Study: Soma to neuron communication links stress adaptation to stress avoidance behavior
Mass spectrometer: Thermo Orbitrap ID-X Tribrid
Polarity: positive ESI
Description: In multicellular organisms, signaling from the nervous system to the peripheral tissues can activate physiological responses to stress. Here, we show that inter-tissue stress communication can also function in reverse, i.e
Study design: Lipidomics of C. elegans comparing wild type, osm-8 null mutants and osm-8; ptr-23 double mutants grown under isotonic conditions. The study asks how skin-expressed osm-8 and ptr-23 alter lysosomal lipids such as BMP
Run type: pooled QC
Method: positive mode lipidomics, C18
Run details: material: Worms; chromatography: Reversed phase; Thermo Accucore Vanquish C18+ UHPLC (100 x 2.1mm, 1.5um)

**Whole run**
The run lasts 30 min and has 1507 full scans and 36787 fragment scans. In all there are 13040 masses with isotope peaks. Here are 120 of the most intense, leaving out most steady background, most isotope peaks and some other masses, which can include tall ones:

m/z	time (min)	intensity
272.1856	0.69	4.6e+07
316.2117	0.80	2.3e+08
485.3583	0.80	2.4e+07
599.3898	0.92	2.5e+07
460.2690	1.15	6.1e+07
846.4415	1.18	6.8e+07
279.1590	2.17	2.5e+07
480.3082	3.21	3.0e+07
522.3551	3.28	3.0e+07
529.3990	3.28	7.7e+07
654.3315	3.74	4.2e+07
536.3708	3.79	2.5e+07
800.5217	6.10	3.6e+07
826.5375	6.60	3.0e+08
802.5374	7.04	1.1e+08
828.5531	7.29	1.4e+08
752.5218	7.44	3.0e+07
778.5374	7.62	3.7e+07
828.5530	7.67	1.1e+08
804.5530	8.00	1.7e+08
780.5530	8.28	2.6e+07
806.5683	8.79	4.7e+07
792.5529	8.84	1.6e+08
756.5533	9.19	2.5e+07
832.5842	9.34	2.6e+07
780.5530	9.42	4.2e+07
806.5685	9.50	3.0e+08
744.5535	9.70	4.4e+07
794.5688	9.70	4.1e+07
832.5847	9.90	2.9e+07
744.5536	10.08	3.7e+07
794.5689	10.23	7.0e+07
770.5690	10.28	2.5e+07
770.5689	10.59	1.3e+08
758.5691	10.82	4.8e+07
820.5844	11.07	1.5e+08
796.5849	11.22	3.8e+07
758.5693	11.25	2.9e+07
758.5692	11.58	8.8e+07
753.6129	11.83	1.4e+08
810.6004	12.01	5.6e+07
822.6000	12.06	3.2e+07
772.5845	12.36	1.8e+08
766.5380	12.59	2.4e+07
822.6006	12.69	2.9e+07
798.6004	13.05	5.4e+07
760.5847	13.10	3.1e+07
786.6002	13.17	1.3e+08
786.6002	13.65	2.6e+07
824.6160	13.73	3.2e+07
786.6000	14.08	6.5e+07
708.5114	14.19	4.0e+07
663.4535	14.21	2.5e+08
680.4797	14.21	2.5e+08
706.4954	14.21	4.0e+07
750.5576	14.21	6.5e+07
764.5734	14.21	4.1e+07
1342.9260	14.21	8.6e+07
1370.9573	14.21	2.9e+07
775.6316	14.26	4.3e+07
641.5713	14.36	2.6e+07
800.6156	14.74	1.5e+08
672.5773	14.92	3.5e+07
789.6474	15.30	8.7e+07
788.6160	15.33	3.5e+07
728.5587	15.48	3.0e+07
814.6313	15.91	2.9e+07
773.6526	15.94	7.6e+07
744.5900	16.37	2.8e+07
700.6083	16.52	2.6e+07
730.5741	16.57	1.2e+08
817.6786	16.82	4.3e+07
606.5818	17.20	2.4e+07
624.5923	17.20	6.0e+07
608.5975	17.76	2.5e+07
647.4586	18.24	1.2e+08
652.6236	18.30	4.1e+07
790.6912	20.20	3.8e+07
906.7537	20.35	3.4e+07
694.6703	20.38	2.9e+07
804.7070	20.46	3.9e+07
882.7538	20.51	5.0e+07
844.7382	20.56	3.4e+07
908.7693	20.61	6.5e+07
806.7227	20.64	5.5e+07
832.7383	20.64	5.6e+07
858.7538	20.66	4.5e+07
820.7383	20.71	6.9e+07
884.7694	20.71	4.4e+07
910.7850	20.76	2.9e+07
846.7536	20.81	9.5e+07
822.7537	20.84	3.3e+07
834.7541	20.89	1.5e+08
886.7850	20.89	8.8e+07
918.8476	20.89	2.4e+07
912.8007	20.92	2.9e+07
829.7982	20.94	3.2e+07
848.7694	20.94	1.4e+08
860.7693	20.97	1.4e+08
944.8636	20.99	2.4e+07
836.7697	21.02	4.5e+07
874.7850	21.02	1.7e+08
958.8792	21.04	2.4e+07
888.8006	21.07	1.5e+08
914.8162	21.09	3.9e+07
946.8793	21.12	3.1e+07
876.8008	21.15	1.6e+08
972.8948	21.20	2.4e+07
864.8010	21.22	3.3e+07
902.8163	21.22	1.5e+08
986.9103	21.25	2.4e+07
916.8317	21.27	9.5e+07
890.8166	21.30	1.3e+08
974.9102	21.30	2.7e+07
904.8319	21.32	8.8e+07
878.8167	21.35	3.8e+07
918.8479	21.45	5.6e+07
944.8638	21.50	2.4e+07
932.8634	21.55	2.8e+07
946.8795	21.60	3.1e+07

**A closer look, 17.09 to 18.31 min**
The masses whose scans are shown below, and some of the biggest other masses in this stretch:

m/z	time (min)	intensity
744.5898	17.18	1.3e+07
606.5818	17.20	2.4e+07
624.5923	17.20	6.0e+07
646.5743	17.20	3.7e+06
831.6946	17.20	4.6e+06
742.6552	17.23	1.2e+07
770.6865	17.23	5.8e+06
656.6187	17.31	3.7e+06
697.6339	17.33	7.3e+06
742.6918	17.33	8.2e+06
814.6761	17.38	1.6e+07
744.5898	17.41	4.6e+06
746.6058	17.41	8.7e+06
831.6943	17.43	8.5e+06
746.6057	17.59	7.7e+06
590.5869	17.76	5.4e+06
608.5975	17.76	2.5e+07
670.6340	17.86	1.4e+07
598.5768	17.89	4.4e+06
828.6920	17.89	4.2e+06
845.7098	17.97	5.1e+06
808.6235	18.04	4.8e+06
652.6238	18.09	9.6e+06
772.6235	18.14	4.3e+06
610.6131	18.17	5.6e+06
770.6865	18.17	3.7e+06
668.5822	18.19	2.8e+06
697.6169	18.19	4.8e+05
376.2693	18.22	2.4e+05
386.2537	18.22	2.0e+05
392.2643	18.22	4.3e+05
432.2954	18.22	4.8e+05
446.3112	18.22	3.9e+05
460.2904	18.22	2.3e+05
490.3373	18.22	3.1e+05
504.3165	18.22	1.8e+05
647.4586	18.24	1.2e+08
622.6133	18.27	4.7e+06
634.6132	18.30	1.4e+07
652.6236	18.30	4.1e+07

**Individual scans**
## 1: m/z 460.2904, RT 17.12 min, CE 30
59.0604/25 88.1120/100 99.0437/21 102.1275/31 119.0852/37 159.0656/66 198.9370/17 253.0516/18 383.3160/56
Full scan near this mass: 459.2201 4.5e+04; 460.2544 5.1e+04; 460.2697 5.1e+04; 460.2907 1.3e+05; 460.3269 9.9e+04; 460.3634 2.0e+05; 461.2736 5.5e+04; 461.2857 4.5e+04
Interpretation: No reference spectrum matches. No confident formula. Fragments with one fitting formula: 119.0852 C9H11+, 102.1275 C6H16N+, 99.0437 C5H7O2+, 88.1120 C5H14N+, 59.0604 C2H7N2+. The spectrum may be mixed.

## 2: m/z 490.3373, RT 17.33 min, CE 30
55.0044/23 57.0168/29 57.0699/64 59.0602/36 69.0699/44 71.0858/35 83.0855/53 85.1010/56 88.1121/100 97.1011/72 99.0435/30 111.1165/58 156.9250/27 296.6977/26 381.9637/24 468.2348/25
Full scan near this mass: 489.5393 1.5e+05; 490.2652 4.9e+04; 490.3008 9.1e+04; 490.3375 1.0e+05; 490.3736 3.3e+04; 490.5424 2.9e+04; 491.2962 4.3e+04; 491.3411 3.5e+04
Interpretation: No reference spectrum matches. Formula candidates: C25H48NO8+ 0.79. Assuming C25H48NO8+: assigned ions: 111.1165 C8H15+, 99.0435 C5H7O2+, 97.1011 C7H13+, 88.1121 C5H14N+, 85.1010 C6H13+, 83.0855 C6H11+, 71.0858 C5H11+, 69.0699 C5H9+, 57.0699 C4H9+. The spectrum may be mixed.

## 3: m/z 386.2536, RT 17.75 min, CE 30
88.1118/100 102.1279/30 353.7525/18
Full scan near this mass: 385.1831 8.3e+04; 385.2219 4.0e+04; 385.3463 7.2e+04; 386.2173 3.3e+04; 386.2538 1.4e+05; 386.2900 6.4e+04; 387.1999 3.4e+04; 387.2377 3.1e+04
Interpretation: Best ion formula, uncertain: C20H36NO6+. This scan alone may not settle the call. Estimated probability 0.77. The spectrum may be mixed.
Assigned peaks:
88.1118 C5H14N+
102.1279 C6H16N+

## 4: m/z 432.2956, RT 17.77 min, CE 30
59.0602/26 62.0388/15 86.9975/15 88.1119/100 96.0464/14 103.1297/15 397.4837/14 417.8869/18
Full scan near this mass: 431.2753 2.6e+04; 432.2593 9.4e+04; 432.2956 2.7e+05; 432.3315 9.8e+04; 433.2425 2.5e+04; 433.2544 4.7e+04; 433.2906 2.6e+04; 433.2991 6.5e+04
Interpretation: Best ion formula, uncertain: C22H42NO7+. This scan alone may not settle the call. Some main peaks are unassigned, so the spectrum may be mixed.

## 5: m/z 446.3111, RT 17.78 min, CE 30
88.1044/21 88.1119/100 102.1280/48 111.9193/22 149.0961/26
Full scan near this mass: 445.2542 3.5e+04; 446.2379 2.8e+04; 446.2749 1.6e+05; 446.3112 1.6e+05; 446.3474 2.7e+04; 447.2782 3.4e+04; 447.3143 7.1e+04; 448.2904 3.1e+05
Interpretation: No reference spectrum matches. No confident formula. Fragments with one fitting formula: 149.0961 C10H13O+, 88.1119 C5H14N+. The spectrum may be mixed.

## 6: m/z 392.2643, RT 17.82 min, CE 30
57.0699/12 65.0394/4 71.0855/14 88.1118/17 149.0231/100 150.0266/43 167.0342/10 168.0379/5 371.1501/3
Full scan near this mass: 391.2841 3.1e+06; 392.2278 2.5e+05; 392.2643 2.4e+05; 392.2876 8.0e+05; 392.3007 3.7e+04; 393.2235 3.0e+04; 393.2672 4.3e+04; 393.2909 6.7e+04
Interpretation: Best ion formula, uncertain: C19H38NO7+. This ion alone may not settle the call. Estimated probability 0.81. The spectrum may be mixed.
Assigned peaks:
57.0699 C4H9+
71.0855 C5H11+
88.1118 C5H14N+
149.0231 C8H5O3+
167.0342 C8H7O4+

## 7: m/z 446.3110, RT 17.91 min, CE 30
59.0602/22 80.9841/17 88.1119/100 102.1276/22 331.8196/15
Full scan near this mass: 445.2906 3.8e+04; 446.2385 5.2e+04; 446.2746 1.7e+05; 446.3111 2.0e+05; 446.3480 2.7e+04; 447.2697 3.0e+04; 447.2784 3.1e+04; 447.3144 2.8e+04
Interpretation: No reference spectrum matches. No confident formula. Fragments with one fitting formula: 102.1276 C6H16N+, 88.1119 C5H14N+, 59.0602 C2H7N2+. The spectrum may be mixed.

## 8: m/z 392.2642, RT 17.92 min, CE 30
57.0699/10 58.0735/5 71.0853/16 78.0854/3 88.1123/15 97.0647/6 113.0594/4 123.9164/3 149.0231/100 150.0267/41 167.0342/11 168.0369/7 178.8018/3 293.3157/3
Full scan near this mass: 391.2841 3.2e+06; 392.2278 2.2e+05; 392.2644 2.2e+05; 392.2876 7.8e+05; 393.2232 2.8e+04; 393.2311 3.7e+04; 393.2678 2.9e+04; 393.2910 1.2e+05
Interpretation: Best ion formula, uncertain: C19H38NO7+. This ion alone may not settle the call. Estimated probability 0.71. The spectrum may be mixed.
Assigned peaks:
57.0699 C4H9+
71.0853 C5H11+
88.1123 C5H14N+
97.0647 C6H9O+
113.0594 C6H9O2+
149.0231 C8H5O3+
167.0342 C8H7O4+

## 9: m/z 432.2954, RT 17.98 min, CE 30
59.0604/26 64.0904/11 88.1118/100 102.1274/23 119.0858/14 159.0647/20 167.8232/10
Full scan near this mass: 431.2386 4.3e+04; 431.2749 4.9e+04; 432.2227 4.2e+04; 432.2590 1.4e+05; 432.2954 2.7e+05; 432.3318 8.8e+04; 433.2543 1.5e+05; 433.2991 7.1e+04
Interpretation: Best ion formula, uncertain: C22H42NO7+. Estimated probability 0.72. The spectrum may be mixed.
Possible structures for C22H38O7 [M+NH4]+ (probability):
Ascorbyl palmitate, CCCCCCCCCCCCCCCC(=O)OCC(O)C1OC(=O)C(O)=C1O 14%
other 86%
Assigned peaks:
88.1118 C5H14N+
102.1274 C6H16N+
119.0858 C9H11+
159.0647 C7H11O4+

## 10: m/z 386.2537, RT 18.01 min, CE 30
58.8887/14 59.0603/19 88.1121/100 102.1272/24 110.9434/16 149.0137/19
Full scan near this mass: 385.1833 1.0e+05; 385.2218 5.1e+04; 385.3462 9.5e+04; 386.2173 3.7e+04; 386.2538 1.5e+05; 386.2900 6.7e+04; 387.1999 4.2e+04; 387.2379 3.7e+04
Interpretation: Best ion formula, uncertain: C20H36NO6+. This scan alone may not settle the call. Estimated probability 0.88. The spectrum may be mixed.
Assigned peaks:
88.1121 C5H14N+
102.1272 C6H16N+

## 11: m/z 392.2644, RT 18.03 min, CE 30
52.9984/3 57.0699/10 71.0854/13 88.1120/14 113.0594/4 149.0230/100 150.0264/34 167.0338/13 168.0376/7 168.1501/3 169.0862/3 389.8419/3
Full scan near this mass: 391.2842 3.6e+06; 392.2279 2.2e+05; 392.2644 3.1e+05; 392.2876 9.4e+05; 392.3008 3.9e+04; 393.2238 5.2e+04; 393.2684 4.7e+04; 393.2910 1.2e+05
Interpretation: Best ion formula, uncertain: C19H38NO7+. This ion alone may not settle the call. Estimated probability 0.72. The spectrum may be mixed.
Assigned peaks:
57.0699 C4H9+
71.0854 C5H11+
88.1120 C5H14N+
149.0230 C8H5O3+
167.0338 C8H7O4+

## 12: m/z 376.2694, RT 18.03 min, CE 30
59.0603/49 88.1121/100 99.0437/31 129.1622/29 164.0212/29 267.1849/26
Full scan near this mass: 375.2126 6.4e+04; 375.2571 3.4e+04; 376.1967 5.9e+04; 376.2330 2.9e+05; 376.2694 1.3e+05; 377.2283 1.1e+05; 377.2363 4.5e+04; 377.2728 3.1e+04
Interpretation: Best ion formula, uncertain: C19H38NO6+. This scan alone may not settle the call. Some main peaks are unassigned, so the spectrum may be mixed. The spectrum may be mixed.

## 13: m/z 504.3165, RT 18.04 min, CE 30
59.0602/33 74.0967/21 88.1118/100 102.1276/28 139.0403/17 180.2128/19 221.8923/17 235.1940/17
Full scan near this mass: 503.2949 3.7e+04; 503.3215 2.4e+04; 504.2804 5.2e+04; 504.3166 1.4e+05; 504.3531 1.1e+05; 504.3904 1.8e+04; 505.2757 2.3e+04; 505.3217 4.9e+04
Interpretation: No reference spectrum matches. No confident formula. Fragments with one fitting formula: 102.1276 C6H16N+, 88.1118 C5H14N+, 74.0967 C4H12N+, 59.0602 C2H7N2+. The spectrum may be mixed.

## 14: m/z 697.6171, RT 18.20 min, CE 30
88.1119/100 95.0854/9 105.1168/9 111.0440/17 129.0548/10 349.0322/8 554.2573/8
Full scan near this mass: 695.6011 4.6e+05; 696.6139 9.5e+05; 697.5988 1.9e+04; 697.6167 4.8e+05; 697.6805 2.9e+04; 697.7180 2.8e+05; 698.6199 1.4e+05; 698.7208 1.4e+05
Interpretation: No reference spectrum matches. No confident formula. Fragments with one fitting formula: 129.0548 C6H9O3+, 111.0440 C6H7O2+, 95.0854 C7H11+, 88.1119 C5H14N+.

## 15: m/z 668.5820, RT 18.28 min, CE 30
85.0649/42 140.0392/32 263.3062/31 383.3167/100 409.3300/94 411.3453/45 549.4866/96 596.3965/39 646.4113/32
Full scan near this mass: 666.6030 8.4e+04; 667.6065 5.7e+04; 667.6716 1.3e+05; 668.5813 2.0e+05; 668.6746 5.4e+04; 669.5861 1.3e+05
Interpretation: Composition C40H78NO6+; not identified further. Estimated probability 0.98. Class: Glycerolipids.
Assigned peaks:
85.0649 C5H9O+
409.3300 C25H45O4+
411.3453 C25H47O4+
549.4866 C35H65O4+

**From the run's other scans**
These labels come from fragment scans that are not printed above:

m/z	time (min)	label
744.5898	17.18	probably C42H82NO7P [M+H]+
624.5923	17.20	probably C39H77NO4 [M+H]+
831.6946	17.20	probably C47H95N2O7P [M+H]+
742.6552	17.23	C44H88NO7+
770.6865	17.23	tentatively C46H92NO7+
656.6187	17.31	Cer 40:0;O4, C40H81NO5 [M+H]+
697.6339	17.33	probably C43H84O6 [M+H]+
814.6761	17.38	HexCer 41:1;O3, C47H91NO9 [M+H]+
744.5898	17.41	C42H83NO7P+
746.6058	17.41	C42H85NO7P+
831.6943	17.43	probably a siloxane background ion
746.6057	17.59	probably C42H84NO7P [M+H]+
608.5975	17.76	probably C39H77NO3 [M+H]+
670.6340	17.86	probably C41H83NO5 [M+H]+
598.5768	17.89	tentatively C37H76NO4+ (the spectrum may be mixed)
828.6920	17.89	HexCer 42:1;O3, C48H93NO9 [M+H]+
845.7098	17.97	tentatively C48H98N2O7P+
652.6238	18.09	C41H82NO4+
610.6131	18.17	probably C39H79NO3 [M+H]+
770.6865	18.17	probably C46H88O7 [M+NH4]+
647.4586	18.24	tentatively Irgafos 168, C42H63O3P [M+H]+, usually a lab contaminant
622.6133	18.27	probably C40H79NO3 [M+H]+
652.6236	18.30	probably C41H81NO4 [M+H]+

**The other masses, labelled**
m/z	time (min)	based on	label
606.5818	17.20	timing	probably [M+H-H2O]+ of the molecule that gives 624.5923 (C39H77NO4)
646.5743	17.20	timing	probably [M+Na]+ of the molecule that gives 624.5923 (C39H77NO4)
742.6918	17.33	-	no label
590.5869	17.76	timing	probably [M+H-H2O]+ of the molecule that gives 608.5975 (C39H77NO3)
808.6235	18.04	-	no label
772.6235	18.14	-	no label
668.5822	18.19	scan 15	C40H78NO6+
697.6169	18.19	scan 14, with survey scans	probably an isotope peak of 696.6142
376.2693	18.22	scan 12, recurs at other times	tentatively C19H38NO6+ (the spectrum may be mixed) (perhaps background, or a peak's tail)
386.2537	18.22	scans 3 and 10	tentatively C20H36NO6+ (the spectrum may be mixed)
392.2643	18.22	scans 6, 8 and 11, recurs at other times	tentatively C19H38NO7+ (the spectrum may be mixed) (perhaps background, or a peak's tail)
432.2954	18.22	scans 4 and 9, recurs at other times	tentatively C22H42NO7+ (the spectrum may be mixed) (perhaps background, or a peak's tail)
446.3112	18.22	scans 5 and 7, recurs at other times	no label (perhaps background, or a peak's tail)
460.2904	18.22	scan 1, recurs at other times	no label (perhaps background, or a peak's tail)
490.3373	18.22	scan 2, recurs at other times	no label (perhaps background, or a peak's tail)
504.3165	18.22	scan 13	no label
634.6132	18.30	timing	probably [M+H-H2O]+ of the molecule that gives 652.6236 (C41H81NO4)

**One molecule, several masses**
- At 17.20 min, 3 masses probably come from one molecule, C39H77NO4: 624.5923 [M+H]+, 646.5743 [M+Na]+ and 606.5818 [M+H-H2O]+.
- At 17.76 min, 2 masses probably come from one molecule, C39H77NO3: 608.5975 [M+H]+ and 590.5869 [M+H-H2O]+.
- At 18.30 min, 2 masses probably come from one molecule, C41H81NO4: 652.6236 [M+H]+ and 634.6132 [M+H-H2O]+.